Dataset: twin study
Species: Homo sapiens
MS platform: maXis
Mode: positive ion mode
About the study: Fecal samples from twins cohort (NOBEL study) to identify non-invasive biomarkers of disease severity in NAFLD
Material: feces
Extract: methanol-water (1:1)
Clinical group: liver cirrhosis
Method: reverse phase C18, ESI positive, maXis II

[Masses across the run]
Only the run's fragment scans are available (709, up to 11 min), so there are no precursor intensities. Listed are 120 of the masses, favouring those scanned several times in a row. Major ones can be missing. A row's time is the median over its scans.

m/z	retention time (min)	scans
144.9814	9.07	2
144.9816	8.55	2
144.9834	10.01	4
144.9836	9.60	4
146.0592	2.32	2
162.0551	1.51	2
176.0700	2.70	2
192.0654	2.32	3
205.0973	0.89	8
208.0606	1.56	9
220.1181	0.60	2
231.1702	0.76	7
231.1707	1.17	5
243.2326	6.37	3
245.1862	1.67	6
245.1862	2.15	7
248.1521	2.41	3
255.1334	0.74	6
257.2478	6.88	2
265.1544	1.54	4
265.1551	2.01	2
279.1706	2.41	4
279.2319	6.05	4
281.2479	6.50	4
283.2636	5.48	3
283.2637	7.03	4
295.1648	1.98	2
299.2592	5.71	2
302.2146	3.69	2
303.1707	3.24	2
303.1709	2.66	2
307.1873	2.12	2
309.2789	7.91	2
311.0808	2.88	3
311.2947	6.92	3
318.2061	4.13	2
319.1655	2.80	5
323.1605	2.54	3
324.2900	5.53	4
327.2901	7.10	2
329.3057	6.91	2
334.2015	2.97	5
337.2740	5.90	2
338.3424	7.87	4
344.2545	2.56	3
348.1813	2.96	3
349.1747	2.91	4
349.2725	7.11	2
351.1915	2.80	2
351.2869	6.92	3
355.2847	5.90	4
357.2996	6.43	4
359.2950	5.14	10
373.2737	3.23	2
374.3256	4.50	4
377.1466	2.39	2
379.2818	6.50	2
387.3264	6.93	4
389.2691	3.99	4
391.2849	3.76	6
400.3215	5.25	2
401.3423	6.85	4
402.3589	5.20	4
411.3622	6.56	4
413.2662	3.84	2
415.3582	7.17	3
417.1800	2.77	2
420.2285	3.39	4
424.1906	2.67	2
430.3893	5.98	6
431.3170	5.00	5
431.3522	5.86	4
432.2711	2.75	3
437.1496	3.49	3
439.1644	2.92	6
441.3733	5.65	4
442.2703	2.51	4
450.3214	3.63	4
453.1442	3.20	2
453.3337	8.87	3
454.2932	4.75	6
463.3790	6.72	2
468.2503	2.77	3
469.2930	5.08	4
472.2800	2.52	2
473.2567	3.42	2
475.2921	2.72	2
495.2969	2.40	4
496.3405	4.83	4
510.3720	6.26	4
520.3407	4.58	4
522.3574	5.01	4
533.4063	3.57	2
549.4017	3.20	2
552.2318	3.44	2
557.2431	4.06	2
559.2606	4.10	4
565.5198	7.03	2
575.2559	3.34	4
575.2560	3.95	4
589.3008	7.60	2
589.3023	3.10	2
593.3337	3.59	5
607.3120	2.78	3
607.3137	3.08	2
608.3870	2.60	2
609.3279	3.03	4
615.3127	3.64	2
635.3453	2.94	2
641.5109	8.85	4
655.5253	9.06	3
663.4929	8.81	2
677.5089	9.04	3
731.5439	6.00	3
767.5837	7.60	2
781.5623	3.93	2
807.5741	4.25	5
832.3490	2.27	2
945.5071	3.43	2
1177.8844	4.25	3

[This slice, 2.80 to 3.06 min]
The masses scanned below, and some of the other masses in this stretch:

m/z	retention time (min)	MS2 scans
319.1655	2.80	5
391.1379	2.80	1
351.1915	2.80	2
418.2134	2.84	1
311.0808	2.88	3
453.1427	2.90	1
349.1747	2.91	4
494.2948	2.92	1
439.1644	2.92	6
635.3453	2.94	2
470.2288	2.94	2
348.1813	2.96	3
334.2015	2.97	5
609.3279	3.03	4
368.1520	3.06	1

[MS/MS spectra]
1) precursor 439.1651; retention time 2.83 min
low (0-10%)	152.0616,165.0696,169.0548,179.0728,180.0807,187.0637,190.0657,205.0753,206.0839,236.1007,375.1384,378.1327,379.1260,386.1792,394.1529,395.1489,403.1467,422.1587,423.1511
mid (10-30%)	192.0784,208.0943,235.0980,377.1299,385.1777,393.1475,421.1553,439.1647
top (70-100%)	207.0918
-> [M+H]+ of C22H23ClN6O2; a weak lead is CC(O)CCc1nc(Cl)c(CO)n1Cc1ccc(-c2ccccc2-c2nn[nH]n2)cc1 or something close to it.
Fragment ions:
m/z 180.0807 C13H10N+
m/z 192.0784 C8H15ClNO2+
m/z 205.0753 C14H9N2+
m/z 235.0980 C13H16ClN2+
m/z 439.1647 precursor
Candidates for C22H23ClN6O2 [M+H]+, with the chance of each:
CC(O)CCc1nc(Cl)c(CO)n1Cc1ccc(-c2ccccc2-c2nn[nH]n2)cc1, p=11%
CCCC(O)c1nc(Cl)c(CO)n1Cc1ccc(-c2ccccc2-c2nn[nH]n2)cc1, p=6%
something else, p=83%

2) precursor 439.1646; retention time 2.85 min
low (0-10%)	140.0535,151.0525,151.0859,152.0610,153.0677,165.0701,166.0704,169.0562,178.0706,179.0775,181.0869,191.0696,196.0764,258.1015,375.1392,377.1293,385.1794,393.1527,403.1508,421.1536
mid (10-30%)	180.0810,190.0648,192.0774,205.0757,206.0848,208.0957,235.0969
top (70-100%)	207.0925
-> Composition C22H24ClN6O2+; not identified further. Likely class: Azoles.
Fragment ions:
m/z 165.0701 C13H9+
m/z 180.0810 C13H10N+
m/z 190.0648 C14H8N+
m/z 192.0774 C8H15ClNO2+
m/z 205.0757 C14H9N2+
m/z 206.0848 C13H15Cl+•
m/z 207.0925 C13H16Cl+
m/z 235.0969 C14H11N4+
m/z 421.1536 C22H22ClN6O+ loss of H2O

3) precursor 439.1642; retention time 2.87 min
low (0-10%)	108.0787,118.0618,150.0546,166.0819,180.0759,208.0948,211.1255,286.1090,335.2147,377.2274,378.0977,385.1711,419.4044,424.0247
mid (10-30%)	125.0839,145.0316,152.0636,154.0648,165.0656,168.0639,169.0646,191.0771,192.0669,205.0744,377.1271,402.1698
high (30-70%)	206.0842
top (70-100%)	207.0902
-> Likely formula C22H23ClN6O2 ([M+H]+, ion C22H24ClN6O2+). Likely class: Azoles.
Fragment ions:
m/z 150.0546 C8H8NO2+
m/z 154.0648 C11H8N+
m/z 165.0656 C8H9N2O2+
m/z 169.0646 C12H9O+
m/z 180.0759 C8H10N3O2+
m/z 192.0669 C13H8N2+•
m/z 205.0744 C14H9N2+
m/z 206.0842 C13H15Cl+•
m/z 207.0902 C14H11N2+
m/z 286.1090 C16H17ClN3+
m/z 377.1271 C20H18ClN6+ loss of C2H6O2

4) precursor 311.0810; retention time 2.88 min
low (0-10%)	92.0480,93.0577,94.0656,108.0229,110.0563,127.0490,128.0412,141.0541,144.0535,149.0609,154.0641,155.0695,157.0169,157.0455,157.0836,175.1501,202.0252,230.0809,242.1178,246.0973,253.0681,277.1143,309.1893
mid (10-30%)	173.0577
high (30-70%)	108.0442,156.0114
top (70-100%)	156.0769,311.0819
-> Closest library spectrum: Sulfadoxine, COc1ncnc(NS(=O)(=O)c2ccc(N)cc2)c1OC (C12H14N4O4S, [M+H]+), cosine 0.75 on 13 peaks; too weak to name it. Tentative formulas, best first: C12H15N4O4S+ 0.29. By mass alone: 108.0442 C6H6NO+.

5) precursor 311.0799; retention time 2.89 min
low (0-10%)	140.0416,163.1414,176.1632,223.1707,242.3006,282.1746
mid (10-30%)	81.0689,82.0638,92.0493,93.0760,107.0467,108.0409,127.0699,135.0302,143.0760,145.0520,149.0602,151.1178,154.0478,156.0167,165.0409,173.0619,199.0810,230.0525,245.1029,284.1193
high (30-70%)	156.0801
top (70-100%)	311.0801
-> Likely Sulfadimethoxine, COc1cc(NS(=O)(=O)c2ccc(N)cc2)nc(OC)n1 or a close isomer (C12H14N4O4S, [M+H]+). A better scan would help confirm this.
Fragment ions:
m/z 81.0689 C6H9+
m/z 82.0638 C5H8N+
m/z 92.0493 C6H6N+
m/z 107.0467 C5H5N3+•
m/z 135.0302 C5H3N4O+
m/z 145.0520 C9H7NO+•
m/z 154.0478 C5H6N4O2+•
m/z 156.0167 C5H4N2O4+•
m/z 156.0801 C11H10N+
m/z 165.0409 C6H5N4O2+
m/z 173.0619 C8H13O2S+
m/z 199.0810 C7H11N4O3+
m/z 245.1029 C12H13N4O2+ loss of H2O2S
m/z 311.0801 precursor

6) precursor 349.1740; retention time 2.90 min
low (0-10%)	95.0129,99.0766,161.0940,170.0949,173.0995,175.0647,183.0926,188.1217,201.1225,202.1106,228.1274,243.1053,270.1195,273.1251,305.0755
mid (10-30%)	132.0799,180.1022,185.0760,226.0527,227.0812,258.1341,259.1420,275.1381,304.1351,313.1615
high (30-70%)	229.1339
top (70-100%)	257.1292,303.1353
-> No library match. Formula: undetermined. By mass alone: 132.0799 C9H10N+, 95.0129 C5H3O2+.

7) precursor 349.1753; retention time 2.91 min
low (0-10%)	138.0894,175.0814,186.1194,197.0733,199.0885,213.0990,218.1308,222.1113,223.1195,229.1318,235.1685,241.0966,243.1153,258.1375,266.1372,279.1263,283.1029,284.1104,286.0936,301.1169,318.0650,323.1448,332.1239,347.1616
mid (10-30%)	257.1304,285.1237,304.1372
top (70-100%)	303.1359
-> Tentative composition C18H25N2O5+. A better scan would help confirm this.

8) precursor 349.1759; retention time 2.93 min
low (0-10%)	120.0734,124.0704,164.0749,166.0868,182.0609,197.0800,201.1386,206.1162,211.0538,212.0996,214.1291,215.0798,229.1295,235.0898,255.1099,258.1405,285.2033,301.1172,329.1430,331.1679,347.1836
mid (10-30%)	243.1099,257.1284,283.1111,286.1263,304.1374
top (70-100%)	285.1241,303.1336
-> Tentative composition C18H25N2O5+. A better scan would help confirm this.

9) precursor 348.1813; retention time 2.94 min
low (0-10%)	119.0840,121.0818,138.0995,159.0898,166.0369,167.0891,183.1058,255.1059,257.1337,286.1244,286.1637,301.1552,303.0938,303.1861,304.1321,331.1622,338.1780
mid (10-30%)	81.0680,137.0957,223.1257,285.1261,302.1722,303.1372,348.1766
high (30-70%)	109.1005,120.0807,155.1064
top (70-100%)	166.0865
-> Likely formula C19H25NO5 ([M+H]+, ion C19H26NO5+).
Fragment ions:
m/z 109.1005 C8H13+
m/z 120.0807 C8H10N+
m/z 137.0957 C9H13O+
m/z 155.1064 C9H15O2+
m/z 166.0865 C9H12NO2+
m/z 348.1766 precursor
Candidates for C19H25NO5 [M+H]+, with the chance of each:
CC(C(=O)O)C1CCC(C(=O)NC(Cc2ccccc2)C(=O)O)CC1, p=39%
something else, p=61%

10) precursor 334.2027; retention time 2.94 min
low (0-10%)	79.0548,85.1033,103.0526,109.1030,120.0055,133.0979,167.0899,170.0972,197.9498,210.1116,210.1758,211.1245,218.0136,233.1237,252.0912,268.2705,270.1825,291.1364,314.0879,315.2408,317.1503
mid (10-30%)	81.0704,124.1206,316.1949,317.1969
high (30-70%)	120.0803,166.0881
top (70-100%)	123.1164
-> Tentative composition C19H28NO4+. Likely class: Carboxylic acids and derivatives.
Fragment ions:
m/z 81.0704 C6H9+
m/z 120.0803 C8H10N+
m/z 123.1164 C9H15+
m/z 317.1969 C19H27NO3+•
Candidates for C19H27NO4 [M+H]+, with the chance of each:
CC(C)(O)C1CCC(C(=O)NC(Cc2ccccc2)C(=O)O)CC1, p=14%
CC(CO)C1CCC(C(=O)NC(Cc2ccccc2)C(=O)O)CC1, p=9%
something else, p=77%

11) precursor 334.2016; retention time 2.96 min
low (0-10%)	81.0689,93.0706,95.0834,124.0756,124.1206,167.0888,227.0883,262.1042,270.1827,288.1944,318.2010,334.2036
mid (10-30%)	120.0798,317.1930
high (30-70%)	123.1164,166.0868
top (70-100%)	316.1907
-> Likely formula C19H27NO4 ([M+H]+, ion C19H28NO4+).
Fragment ions:
m/z 120.0798 C8H10N+
m/z 123.1164 C9H15+
m/z 316.1907 C19H26NO3+ loss of H2O
m/z 334.2036 precursor
Candidates for C19H27NO4 [M+H]+, with the chance of each:
CC(C)(O)C1CCC(C(=O)NC(Cc2ccccc2)C(=O)O)CC1, p=27%
something else, p=73%

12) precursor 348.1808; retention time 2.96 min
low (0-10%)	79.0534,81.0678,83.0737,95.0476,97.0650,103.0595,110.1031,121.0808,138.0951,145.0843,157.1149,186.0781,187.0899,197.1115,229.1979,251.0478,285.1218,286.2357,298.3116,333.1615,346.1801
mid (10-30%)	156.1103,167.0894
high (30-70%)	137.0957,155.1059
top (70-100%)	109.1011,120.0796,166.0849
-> Likely formula C19H25NO5 ([M+H]+, ion C19H26NO5+). Likely class: Carboxylic acids and derivatives.
Fragment ions:
m/z 79.0534 C6H7+
m/z 97.0650 C6H9O+
m/z 109.1011 C8H13+
m/z 120.0796 C8H10N+
m/z 137.0957 C9H13O+
m/z 155.1059 C9H15O2+
m/z 166.0849 C9H12NO2+
Candidates for C19H25NO5 [M+H]+, with the chance of each:
CC(C(=O)O)C1CCC(C(=O)NC(Cc2ccccc2)C(=O)O)CC1, p=34%
something else, p=66%

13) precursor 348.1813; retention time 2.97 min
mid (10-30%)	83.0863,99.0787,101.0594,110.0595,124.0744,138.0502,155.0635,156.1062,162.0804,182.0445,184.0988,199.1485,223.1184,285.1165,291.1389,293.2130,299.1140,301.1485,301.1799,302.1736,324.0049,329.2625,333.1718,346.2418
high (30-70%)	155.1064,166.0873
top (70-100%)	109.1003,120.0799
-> Likely formula C19H25NO5 ([M+H]+, ion C19H26NO5+).

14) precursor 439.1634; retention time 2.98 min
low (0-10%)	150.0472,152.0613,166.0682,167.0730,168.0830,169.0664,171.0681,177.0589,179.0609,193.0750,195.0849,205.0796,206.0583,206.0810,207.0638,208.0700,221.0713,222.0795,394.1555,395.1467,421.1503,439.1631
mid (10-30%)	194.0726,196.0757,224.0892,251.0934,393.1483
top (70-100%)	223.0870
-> Likely formula C22H23ClN6O2 ([M+H]+, ion C22H24ClN6O2+).
Fragment ions:
m/z 171.0681 C8H12ClN2+
m/z 179.0609 C11H12Cl+
m/z 194.0726 C11H13ClN+
m/z 196.0757 C13H10NO+
m/z 221.0713 C13H14ClO+
m/z 223.0870 C13H16ClO+
m/z 251.0934 C13H16ClN2O+
m/z 439.1631 precursor

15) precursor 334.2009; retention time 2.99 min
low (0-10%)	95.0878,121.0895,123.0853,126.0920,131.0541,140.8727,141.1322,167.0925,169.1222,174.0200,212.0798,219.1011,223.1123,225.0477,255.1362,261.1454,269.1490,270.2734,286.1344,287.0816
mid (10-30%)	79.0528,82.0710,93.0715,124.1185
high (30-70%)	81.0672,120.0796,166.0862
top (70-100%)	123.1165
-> Likely formula C19H27NO4 ([M+H]+, ion C19H28NO4+).
Fragment ions:
m/z 120.0796 C8H10N+
m/z 123.1165 C9H15+
m/z 166.0862 C9H12NO2+
m/z 169.1222 C10H17O2+
m/z 219.1011 C13H15O3+
m/z 255.1362 C17H19O2+
Candidates for C19H27NO4 [M+H]+, with the chance of each:
CC(CO)C1CCC(C(=O)NC(Cc2ccccc2)C(=O)O)CC1, p=22%
CC(C)(O)C1CCC(C(=O)NC(Cc2ccccc2)C(=O)O)CC1, p=10%
something else, p=68%

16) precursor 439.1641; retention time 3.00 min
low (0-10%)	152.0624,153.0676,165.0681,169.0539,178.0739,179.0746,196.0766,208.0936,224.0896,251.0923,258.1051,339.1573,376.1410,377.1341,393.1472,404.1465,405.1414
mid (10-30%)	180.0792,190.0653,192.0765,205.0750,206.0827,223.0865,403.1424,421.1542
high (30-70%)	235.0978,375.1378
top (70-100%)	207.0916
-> Likely formula C22H23ClN6O2 ([M+H]+, ion C22H24ClN6O2+).
Fragment ions:
m/z 153.0676 C6H14ClO2+
m/z 178.0739 C6H13ClN3O+
m/z 180.0792 C13H10N+
m/z 190.0653 C14H8N+
m/z 192.0765 C9H10N3O2+
m/z 205.0750 C14H9N2+
m/z 206.0827 C14H10N2+•
m/z 207.0916 C14H11N2+
m/z 223.0865 C14H11N2O+
m/z 251.0923 C14H11N4O+
m/z 403.1424 C22H20ClN6+ loss of 2 H2O
Candidates for C22H23ClN6O2 [M+H]+, with the chance of each:
CC(O)CCc1nc(Cl)c(CO)n1Cc1ccc(-c2ccccc2-c2nn[nH]n2)cc1, p=19%
CCCC(O)c1nc(Cl)c(CO)n1Cc1ccc(-c2ccccc2-c2nn[nH]n2)cc1, p=15%
something else, p=66%

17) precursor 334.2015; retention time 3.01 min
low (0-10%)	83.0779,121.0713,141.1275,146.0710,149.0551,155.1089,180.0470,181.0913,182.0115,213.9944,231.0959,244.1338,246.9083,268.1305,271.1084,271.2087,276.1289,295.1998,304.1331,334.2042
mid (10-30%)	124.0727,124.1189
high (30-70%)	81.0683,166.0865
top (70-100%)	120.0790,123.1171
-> Likely formula C19H27NO4 ([M+H]+, ion C19H28NO4+).

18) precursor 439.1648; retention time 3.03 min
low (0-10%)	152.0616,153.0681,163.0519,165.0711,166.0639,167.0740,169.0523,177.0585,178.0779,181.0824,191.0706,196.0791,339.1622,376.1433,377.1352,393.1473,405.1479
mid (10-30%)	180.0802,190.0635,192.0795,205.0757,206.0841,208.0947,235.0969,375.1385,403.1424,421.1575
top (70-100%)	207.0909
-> Likely formula C22H23ClN6O2 ([M+H]+, ion C22H24ClN6O2+).
Fragment ions:
m/z 163.0519 C7H12ClO2+
m/z 166.0639 C12H8N+
m/z 169.0523 C8H10ClN2+
m/z 180.0802 C13H10N+
m/z 190.0635 C14H8N+
m/z 192.0795 C14H10N+
m/z 205.0757 C14H9N2+
m/z 206.0841 C13H15Cl+•
m/z 207.0909 C14H11N2+
m/z 235.0969 C14H11N4+
m/z 403.1424 C22H20ClN6+ loss of 2 H2O
Candidates for C22H23ClN6O2 [M+H]+, with the chance of each:
CC(O)CCc1nc(Cl)c(CO)n1Cc1ccc(-c2ccccc2-c2nn[nH]n2)cc1, p=6%
CCCC(O)c1nc(Cl)c(CO)n1Cc1ccc(-c2ccccc2-c2nn[nH]n2)cc1, p=4%
something else, p=90%

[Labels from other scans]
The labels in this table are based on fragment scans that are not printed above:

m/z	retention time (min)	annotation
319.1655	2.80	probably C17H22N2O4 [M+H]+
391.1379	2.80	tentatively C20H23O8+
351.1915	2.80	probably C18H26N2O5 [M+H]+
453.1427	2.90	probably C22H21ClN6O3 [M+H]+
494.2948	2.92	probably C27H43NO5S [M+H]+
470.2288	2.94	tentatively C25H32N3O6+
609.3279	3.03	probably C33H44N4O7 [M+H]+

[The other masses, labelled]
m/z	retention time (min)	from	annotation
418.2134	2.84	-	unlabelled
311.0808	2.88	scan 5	likely Sulfadimethoxine or an isomer, C12H14N4O4S [M+H]+, often an added standard
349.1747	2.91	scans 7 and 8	tentatively C18H25N2O5+
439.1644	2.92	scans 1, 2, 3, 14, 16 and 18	tentatively CC(O)CCc1nc(Cl)c(CO)n1Cc1ccc(-c2ccccc2-c2nn[nH]n2)cc1 or an isomer, C22H23ClN6O2 [M+H]+
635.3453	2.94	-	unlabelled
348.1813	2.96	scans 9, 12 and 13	probably C19H25NO5 [M+H]+
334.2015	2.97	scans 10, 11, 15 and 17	probably C19H27NO4 [M+H]+
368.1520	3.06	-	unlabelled